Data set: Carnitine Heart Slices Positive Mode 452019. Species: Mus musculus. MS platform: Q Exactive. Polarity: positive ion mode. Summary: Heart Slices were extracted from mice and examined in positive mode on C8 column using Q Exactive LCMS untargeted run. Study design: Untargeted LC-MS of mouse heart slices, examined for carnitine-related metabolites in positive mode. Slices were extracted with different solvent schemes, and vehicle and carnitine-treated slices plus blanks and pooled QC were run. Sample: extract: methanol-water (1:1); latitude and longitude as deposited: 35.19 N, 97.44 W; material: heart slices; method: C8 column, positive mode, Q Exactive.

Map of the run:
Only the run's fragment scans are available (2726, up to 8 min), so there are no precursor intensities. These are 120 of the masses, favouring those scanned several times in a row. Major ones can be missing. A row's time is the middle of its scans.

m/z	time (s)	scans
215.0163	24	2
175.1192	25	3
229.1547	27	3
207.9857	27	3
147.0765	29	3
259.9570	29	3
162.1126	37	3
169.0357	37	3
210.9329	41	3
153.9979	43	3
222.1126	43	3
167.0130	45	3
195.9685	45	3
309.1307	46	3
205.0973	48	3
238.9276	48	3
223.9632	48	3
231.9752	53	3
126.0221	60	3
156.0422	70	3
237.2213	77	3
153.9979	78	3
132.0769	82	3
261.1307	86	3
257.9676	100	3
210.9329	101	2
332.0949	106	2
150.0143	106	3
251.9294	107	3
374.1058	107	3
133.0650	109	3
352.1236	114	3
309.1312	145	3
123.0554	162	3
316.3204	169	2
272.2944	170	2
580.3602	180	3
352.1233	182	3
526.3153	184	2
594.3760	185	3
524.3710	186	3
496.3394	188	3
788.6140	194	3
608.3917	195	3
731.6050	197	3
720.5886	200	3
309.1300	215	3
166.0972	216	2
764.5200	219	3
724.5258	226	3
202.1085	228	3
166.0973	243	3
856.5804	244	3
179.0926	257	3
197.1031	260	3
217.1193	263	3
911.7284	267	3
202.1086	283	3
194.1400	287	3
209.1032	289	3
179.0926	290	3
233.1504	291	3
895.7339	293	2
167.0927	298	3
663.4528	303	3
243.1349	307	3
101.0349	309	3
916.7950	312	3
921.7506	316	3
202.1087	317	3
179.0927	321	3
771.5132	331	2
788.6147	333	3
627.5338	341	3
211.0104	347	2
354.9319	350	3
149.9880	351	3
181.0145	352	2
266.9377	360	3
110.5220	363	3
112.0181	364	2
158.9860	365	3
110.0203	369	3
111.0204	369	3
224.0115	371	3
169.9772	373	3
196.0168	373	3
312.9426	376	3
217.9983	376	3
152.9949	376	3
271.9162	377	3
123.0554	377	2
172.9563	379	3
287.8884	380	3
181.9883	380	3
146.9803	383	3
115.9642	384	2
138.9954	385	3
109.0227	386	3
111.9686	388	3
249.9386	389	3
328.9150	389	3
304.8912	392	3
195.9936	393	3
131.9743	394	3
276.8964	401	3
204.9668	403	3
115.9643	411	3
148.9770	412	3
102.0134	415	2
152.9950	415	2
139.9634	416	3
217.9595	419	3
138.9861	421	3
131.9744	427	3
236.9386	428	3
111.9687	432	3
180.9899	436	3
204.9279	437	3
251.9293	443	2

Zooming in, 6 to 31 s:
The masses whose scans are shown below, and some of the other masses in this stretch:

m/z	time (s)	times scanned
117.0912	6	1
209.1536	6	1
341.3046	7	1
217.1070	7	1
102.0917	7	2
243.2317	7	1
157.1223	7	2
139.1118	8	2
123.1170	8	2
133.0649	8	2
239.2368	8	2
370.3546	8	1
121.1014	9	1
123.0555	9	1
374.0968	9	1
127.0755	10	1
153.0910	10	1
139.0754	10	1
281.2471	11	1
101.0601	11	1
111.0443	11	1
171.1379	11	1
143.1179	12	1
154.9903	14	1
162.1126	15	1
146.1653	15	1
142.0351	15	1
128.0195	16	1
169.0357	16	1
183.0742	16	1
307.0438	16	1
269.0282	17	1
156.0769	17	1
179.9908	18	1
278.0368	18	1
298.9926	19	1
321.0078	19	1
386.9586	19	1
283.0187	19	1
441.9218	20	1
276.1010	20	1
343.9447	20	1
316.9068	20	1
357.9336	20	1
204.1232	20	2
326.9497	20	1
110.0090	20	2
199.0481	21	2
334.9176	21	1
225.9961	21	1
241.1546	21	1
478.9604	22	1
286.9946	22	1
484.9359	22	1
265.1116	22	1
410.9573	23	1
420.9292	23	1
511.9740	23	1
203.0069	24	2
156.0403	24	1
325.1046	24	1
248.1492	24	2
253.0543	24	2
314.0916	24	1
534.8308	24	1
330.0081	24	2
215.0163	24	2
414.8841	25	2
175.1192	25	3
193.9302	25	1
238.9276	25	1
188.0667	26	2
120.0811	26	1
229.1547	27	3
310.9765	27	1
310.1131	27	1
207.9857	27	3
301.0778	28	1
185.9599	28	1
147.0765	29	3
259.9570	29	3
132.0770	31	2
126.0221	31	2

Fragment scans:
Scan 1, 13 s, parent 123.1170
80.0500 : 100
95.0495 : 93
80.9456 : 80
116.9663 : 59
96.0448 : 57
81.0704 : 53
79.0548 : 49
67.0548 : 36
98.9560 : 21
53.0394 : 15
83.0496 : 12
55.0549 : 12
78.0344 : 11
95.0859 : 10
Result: The ion is C9H15+. This scan alone may not settle the call.

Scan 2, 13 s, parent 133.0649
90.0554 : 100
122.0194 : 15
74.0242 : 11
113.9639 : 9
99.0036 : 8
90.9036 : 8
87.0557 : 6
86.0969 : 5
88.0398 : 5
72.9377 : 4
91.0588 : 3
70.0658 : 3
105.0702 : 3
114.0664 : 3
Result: The ion is C9H9O+. This scan alone may not settle the call. Some main peaks are unassigned, so the spectrum may be mixed.

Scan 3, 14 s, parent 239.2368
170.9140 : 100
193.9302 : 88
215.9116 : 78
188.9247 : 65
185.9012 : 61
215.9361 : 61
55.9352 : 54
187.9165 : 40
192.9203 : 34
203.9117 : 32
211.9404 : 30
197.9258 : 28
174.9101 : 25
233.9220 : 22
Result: The ion is C16H31O+. This scan alone may not settle the call. Some main peaks are unassigned, so the spectrum may be mixed.

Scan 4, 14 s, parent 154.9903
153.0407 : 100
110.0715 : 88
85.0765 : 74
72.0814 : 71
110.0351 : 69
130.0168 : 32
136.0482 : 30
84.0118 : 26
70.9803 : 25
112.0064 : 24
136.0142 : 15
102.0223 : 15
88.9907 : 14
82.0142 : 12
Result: Probably not a sample metabolite as such: iron adduct ion, FeC4H7N2O+. This scan alone may not settle the call.

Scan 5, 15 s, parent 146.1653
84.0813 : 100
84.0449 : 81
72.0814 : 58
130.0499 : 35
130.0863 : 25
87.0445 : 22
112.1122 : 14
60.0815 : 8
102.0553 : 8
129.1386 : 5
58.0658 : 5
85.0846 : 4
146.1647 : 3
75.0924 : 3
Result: The ion is C7H20N3+. Some main peaks are unassigned, so the spectrum may be mixed.

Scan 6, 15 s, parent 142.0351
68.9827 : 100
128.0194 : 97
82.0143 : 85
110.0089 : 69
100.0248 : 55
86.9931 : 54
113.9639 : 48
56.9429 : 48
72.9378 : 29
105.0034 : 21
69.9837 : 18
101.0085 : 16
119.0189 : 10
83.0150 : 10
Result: Reads as inorganic or metal-containing ion. This scan alone may not settle the call.

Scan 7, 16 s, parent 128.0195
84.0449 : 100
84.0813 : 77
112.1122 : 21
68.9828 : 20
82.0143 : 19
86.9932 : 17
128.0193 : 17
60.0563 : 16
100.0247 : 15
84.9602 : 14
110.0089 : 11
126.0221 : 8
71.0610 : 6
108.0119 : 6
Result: Neutral losses: H2O to 110.0089, CO to 100.0247, CH2O2 to 82.0143.

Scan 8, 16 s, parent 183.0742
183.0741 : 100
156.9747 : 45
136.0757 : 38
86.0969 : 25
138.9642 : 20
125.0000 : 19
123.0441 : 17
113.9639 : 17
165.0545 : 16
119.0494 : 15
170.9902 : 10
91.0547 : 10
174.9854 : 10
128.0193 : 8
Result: Reads as inorganic or metal-containing ion. This scan alone may not settle the call.

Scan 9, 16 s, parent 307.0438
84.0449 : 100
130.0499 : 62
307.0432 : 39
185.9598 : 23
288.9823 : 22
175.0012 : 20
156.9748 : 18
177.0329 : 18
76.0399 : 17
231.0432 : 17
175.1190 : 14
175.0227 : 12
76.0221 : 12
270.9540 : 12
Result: Small ions: 130.0499 C5H8NO3+, 84.0449 C4H6NO+, 76.0399 C2H6NO2+. Often a marker: 84.0449 (glutamate or glutamine fragment); isomers are possible.

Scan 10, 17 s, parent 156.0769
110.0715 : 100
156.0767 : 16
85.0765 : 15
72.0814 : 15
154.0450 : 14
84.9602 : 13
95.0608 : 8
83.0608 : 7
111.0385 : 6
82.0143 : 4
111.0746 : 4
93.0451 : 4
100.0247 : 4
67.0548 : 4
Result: [M+H]+ of C6H9N3O2, probably histidine, NC(Cc1c[nH]cn1)C(=O)O. Class: Carboxylic acids and derivatives.
Fragment ions:
  156.0767 = precursor
  110.0715 = C5H8N3+ histidine immonium
  95.0608 = C5H7N2+ (loss of CH3NO2)
  93.0451 = C5H5N2+ (loss of CH5NO2)
  85.0765 = C4H9N2+ (loss of C2HNO2)
  83.0608 = C4H7N2+ (piece *Cc1c[nH]cn1)
  72.0814 = C4H10N+ (loss of C2N2O2)
Chance of each structure for C6H9N3O2 [M+H]+:
  histidine, NC(Cc1c[nH]cn1)C(=O)O, p=0.75
  something else, p=0.25

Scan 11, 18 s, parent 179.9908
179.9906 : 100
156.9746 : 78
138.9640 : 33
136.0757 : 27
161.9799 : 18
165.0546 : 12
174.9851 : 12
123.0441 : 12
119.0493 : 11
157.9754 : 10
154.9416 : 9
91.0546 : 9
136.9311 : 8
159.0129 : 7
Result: Neutral losses: H2O to 161.9799.

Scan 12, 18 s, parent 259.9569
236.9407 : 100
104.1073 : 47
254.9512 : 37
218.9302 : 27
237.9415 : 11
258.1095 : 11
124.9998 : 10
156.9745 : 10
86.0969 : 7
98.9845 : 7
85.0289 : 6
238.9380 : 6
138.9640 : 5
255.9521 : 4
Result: Not annotated.

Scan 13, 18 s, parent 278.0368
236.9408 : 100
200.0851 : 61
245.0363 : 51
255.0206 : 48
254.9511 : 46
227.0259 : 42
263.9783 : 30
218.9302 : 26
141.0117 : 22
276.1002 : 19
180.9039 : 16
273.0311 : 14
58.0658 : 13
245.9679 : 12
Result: Small ions: 58.0658 C3H8N+.

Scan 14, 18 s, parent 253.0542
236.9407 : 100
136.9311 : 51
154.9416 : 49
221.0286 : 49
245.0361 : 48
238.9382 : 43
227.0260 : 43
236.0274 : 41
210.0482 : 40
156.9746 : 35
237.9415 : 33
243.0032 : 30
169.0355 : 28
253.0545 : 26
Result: Neutral losses: CH4O to 221.0286, HNCO to 210.0482.

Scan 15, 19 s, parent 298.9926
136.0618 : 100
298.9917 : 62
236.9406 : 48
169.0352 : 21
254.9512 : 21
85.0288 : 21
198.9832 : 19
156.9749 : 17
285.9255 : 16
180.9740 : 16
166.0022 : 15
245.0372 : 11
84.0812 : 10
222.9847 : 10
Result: Small ions: 85.0288 C4H5O2+, 84.0812 C5H10N+.

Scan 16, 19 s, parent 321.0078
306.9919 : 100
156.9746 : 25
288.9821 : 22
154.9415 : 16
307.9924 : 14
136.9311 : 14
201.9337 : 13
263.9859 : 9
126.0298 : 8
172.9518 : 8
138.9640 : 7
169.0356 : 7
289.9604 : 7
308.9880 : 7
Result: Reads as inorganic or metal-containing ion.

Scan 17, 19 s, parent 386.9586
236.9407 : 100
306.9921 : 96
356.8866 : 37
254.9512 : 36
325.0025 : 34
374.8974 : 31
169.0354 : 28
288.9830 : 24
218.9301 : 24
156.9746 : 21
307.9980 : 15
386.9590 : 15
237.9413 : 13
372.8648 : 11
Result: Reads as inorganic or metal-containing ion.

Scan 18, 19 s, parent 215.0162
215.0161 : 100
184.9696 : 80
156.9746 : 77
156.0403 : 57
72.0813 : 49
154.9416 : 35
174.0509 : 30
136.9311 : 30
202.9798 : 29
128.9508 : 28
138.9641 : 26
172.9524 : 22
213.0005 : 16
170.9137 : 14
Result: Unassigned.

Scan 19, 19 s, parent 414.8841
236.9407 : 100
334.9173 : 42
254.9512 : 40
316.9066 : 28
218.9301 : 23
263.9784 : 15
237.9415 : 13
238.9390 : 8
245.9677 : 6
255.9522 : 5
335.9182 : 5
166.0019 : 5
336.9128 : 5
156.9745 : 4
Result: Reads as inorganic or metal-containing ion.

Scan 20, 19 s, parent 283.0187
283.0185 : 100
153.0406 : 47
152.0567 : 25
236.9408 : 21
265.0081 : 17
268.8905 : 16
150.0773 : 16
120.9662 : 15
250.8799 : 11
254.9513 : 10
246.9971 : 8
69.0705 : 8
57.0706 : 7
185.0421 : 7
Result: Tentative composition C6H13NaO9P+.

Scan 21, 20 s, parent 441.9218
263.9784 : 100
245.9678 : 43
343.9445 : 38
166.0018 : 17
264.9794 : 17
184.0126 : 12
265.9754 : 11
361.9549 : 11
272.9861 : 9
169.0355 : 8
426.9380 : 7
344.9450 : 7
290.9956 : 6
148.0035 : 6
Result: Reads as inorganic or metal-containing ion.

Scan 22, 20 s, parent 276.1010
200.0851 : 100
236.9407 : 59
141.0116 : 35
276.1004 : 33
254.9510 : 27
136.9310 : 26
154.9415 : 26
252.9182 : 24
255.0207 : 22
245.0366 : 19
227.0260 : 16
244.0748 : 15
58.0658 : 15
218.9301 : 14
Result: Neutral losses: CH4O to 244.0748. Small ions: 58.0658 C3H8N+.

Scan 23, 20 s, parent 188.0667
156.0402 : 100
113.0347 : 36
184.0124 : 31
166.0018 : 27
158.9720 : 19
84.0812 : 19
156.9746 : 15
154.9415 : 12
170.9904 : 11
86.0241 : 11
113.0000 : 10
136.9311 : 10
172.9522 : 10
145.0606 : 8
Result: Tentative composition C6H10N3O4+.
Fragment ions:
  156.0402 = C5H6N3O3+ (loss of CH4O)
  145.0606 = C5H9N2O3+ (loss of HNCO)
  113.0347 = C4H5N2O2+ (loss of C2H5NO2)
  86.0241 = C3H4NO2+ (loss of C3H6N2O2)
  84.0812 = C5H10N+ (loss of CN2O4)
Chance of each structure for C6H9N3O4 [M+H]+:
  Hydroxymetronidazole, O=[N+]([O-])c1cnc(CO)n1CCO, p=0.16
  something else, p=0.84

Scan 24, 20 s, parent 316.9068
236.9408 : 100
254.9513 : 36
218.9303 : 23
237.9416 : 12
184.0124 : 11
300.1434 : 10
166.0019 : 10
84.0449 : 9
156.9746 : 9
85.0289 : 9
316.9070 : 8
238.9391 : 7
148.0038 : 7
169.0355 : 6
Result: Neutral losses: HPO3 to 236.9408, H3PO4 to 218.9303. Small ions: 85.0289 C4H5O2+, 84.0449 C4H6NO+.

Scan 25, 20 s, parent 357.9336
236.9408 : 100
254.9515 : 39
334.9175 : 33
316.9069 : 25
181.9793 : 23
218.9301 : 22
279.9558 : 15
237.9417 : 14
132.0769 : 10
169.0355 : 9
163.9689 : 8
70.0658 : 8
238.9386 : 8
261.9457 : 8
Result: Reads as inorganic or metal-containing ion.

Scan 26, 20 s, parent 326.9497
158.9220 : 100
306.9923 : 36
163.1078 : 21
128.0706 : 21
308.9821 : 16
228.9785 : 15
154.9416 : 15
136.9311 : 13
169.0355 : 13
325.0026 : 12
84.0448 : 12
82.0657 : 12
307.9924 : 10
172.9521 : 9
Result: Small ions: 84.0448 C4H6NO+, 82.0657 C5H8N+.

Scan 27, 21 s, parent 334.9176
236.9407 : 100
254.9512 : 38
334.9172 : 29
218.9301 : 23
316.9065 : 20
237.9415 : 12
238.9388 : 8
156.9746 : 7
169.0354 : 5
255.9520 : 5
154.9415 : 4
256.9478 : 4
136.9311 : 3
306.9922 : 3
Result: Reads as inorganic or metal-containing ion.

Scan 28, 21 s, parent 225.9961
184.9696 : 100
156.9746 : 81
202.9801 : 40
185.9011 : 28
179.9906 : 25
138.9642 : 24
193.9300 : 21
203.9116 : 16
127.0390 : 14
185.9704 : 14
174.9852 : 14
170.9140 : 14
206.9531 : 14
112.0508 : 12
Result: Reads as inorganic or metal-containing ion.

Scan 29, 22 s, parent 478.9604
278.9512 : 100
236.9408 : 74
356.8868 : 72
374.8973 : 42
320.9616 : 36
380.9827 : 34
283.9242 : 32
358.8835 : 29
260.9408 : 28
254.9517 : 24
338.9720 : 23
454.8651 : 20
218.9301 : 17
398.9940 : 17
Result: Reads as inorganic or metal-containing ion.

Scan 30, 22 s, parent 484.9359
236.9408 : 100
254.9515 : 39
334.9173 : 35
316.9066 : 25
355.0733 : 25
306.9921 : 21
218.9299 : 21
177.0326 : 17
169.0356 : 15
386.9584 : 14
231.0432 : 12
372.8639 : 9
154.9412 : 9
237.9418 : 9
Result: Reads as inorganic or metal-containing ion.

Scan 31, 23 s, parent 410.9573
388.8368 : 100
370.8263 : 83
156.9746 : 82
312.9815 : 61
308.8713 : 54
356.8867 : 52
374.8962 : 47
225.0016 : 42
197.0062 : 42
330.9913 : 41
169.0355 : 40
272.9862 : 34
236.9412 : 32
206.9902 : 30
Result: Reads as inorganic or metal-containing ion.

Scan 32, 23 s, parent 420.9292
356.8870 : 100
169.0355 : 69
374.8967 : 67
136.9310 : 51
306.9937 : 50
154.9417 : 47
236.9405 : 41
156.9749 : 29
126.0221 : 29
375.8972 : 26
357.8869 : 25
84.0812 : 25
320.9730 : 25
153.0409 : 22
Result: Reads as inorganic or metal-containing ion.

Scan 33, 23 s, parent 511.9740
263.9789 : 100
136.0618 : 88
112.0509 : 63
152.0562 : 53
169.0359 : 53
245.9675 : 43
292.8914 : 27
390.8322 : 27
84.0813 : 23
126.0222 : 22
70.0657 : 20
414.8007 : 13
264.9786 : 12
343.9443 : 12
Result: Small ions: 112.0509 C4H6N3O+, 84.0813 C5H10N+, 70.0657 C4H8N+. Often a marker: 84.0813 (lysine or pipecolate immonium), 70.0657 (proline immonium); isomers are possible.

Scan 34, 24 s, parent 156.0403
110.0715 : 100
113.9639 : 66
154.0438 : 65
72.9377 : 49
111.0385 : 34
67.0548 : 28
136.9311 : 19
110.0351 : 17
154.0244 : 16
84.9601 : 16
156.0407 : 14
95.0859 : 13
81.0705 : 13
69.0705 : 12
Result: Neutral losses: CH2O2 to 110.0351. Small ions: 110.0351 C4H4N3O+.

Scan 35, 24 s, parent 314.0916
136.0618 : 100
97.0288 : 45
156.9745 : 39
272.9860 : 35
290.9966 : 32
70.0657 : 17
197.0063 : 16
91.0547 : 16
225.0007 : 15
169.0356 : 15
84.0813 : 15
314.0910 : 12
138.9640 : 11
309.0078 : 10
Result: Small ions: 97.0288 C5H5O2+, 91.0547 C7H7+, 84.0813 C5H10N+, 70.0657 C4H8N+. Often a marker: 91.0547 (benzyl or tropylium), 70.0657 (proline immonium); isomers are possible.

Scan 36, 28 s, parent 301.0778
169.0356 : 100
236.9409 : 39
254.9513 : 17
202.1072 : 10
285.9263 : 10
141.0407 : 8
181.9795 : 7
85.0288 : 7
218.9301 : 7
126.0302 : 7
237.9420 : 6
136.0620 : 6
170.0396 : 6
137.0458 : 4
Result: Tentative composition C10H13N4O7+.
Fragment ions:
  169.0356 = C5H5N4O3+ (loss of C5H8O4)
  126.0302 = C4H4N3O2+ (loss of C6H9NO5)
  85.0288 = C4H5O2+
Chance of each structure for C10H12N4O7 [M+H]+:
  O=c1[nH]c2c(=O)[nH]c(=O)n(C3OC(CO)C(O)C3O)c2[nH]1, p=0.22
  O=c1[nH]c(=O)c2[nH]c(=O)n(C3OC(CO)C(O)C3O)c2[nH]1, p=0.13
  O=c1[nH]c2[nH]c(=O)n(C3OC(CO)C(O)C3O)c(=O)c2[nH]1, p=0.06
  Nc1nc2c(oc(=O)n2C2OC(CO)C(O)C2O)c(=O)[nH]1, p=0.03
  something else, p=0.56

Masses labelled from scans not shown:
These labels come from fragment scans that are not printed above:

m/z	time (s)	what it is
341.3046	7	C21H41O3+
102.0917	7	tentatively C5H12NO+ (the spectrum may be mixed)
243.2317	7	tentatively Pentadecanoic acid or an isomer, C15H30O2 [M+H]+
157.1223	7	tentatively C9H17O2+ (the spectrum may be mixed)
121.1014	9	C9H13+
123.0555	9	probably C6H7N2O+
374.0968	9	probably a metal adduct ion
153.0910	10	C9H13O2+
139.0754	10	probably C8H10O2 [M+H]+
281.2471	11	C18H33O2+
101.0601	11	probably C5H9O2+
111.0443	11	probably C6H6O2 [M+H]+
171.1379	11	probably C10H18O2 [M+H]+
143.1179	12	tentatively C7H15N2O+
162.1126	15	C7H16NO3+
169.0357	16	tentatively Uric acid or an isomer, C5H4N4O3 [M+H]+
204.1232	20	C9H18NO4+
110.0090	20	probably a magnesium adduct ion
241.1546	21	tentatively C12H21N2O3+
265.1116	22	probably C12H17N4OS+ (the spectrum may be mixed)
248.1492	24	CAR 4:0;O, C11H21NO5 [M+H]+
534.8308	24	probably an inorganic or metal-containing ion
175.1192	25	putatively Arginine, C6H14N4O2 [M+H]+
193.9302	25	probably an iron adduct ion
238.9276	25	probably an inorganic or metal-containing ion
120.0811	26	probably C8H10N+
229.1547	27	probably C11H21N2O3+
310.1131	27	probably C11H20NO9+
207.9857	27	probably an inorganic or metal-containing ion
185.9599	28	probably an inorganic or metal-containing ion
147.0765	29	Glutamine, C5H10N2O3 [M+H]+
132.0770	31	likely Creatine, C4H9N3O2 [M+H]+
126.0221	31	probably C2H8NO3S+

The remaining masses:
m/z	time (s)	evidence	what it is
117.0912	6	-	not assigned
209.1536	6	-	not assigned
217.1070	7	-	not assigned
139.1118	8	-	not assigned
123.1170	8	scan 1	probably C9H15+
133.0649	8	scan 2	probably C9H9O+ (the spectrum may be mixed)
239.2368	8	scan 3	probably C16H31O+ (the spectrum may be mixed)
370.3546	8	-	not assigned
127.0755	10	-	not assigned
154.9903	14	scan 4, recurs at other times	probably an iron adduct ion (perhaps background, or a peak's tail)
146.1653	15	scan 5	probably C7H20N3+ (the spectrum may be mixed)
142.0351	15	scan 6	probably an inorganic or metal-containing ion
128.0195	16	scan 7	not assigned
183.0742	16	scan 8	probably an inorganic or metal-containing ion
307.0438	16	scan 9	not assigned
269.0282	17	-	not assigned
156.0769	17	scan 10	likely histidine, C6H9N3O2 [M+H]+
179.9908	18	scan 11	not assigned
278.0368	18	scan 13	not assigned
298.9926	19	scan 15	not assigned
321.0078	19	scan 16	probably an inorganic or metal-containing ion
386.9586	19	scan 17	probably an inorganic or metal-containing ion
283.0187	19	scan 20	tentatively C6H13NaO9P+
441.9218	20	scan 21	probably an inorganic or metal-containing ion
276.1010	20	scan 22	not assigned
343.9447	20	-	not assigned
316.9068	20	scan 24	not assigned
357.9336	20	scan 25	probably an inorganic or metal-containing ion
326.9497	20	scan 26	not assigned
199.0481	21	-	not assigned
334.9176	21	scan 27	probably an inorganic or metal-containing ion
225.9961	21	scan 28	probably an inorganic or metal-containing ion
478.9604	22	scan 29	probably an inorganic or metal-containing ion
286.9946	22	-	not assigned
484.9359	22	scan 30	probably an inorganic or metal-containing ion
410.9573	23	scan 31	probably an inorganic or metal-containing ion
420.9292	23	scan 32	probably an inorganic or metal-containing ion
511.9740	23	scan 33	not assigned
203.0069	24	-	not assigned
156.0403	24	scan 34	not assigned
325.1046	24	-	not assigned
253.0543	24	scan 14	not assigned
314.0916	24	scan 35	not assigned
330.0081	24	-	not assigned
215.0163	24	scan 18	not assigned
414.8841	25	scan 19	probably an inorganic or metal-containing ion
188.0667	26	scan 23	tentatively C6H10N3O4+
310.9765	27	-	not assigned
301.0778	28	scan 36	tentatively C10H13N4O7+
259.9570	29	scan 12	not assigned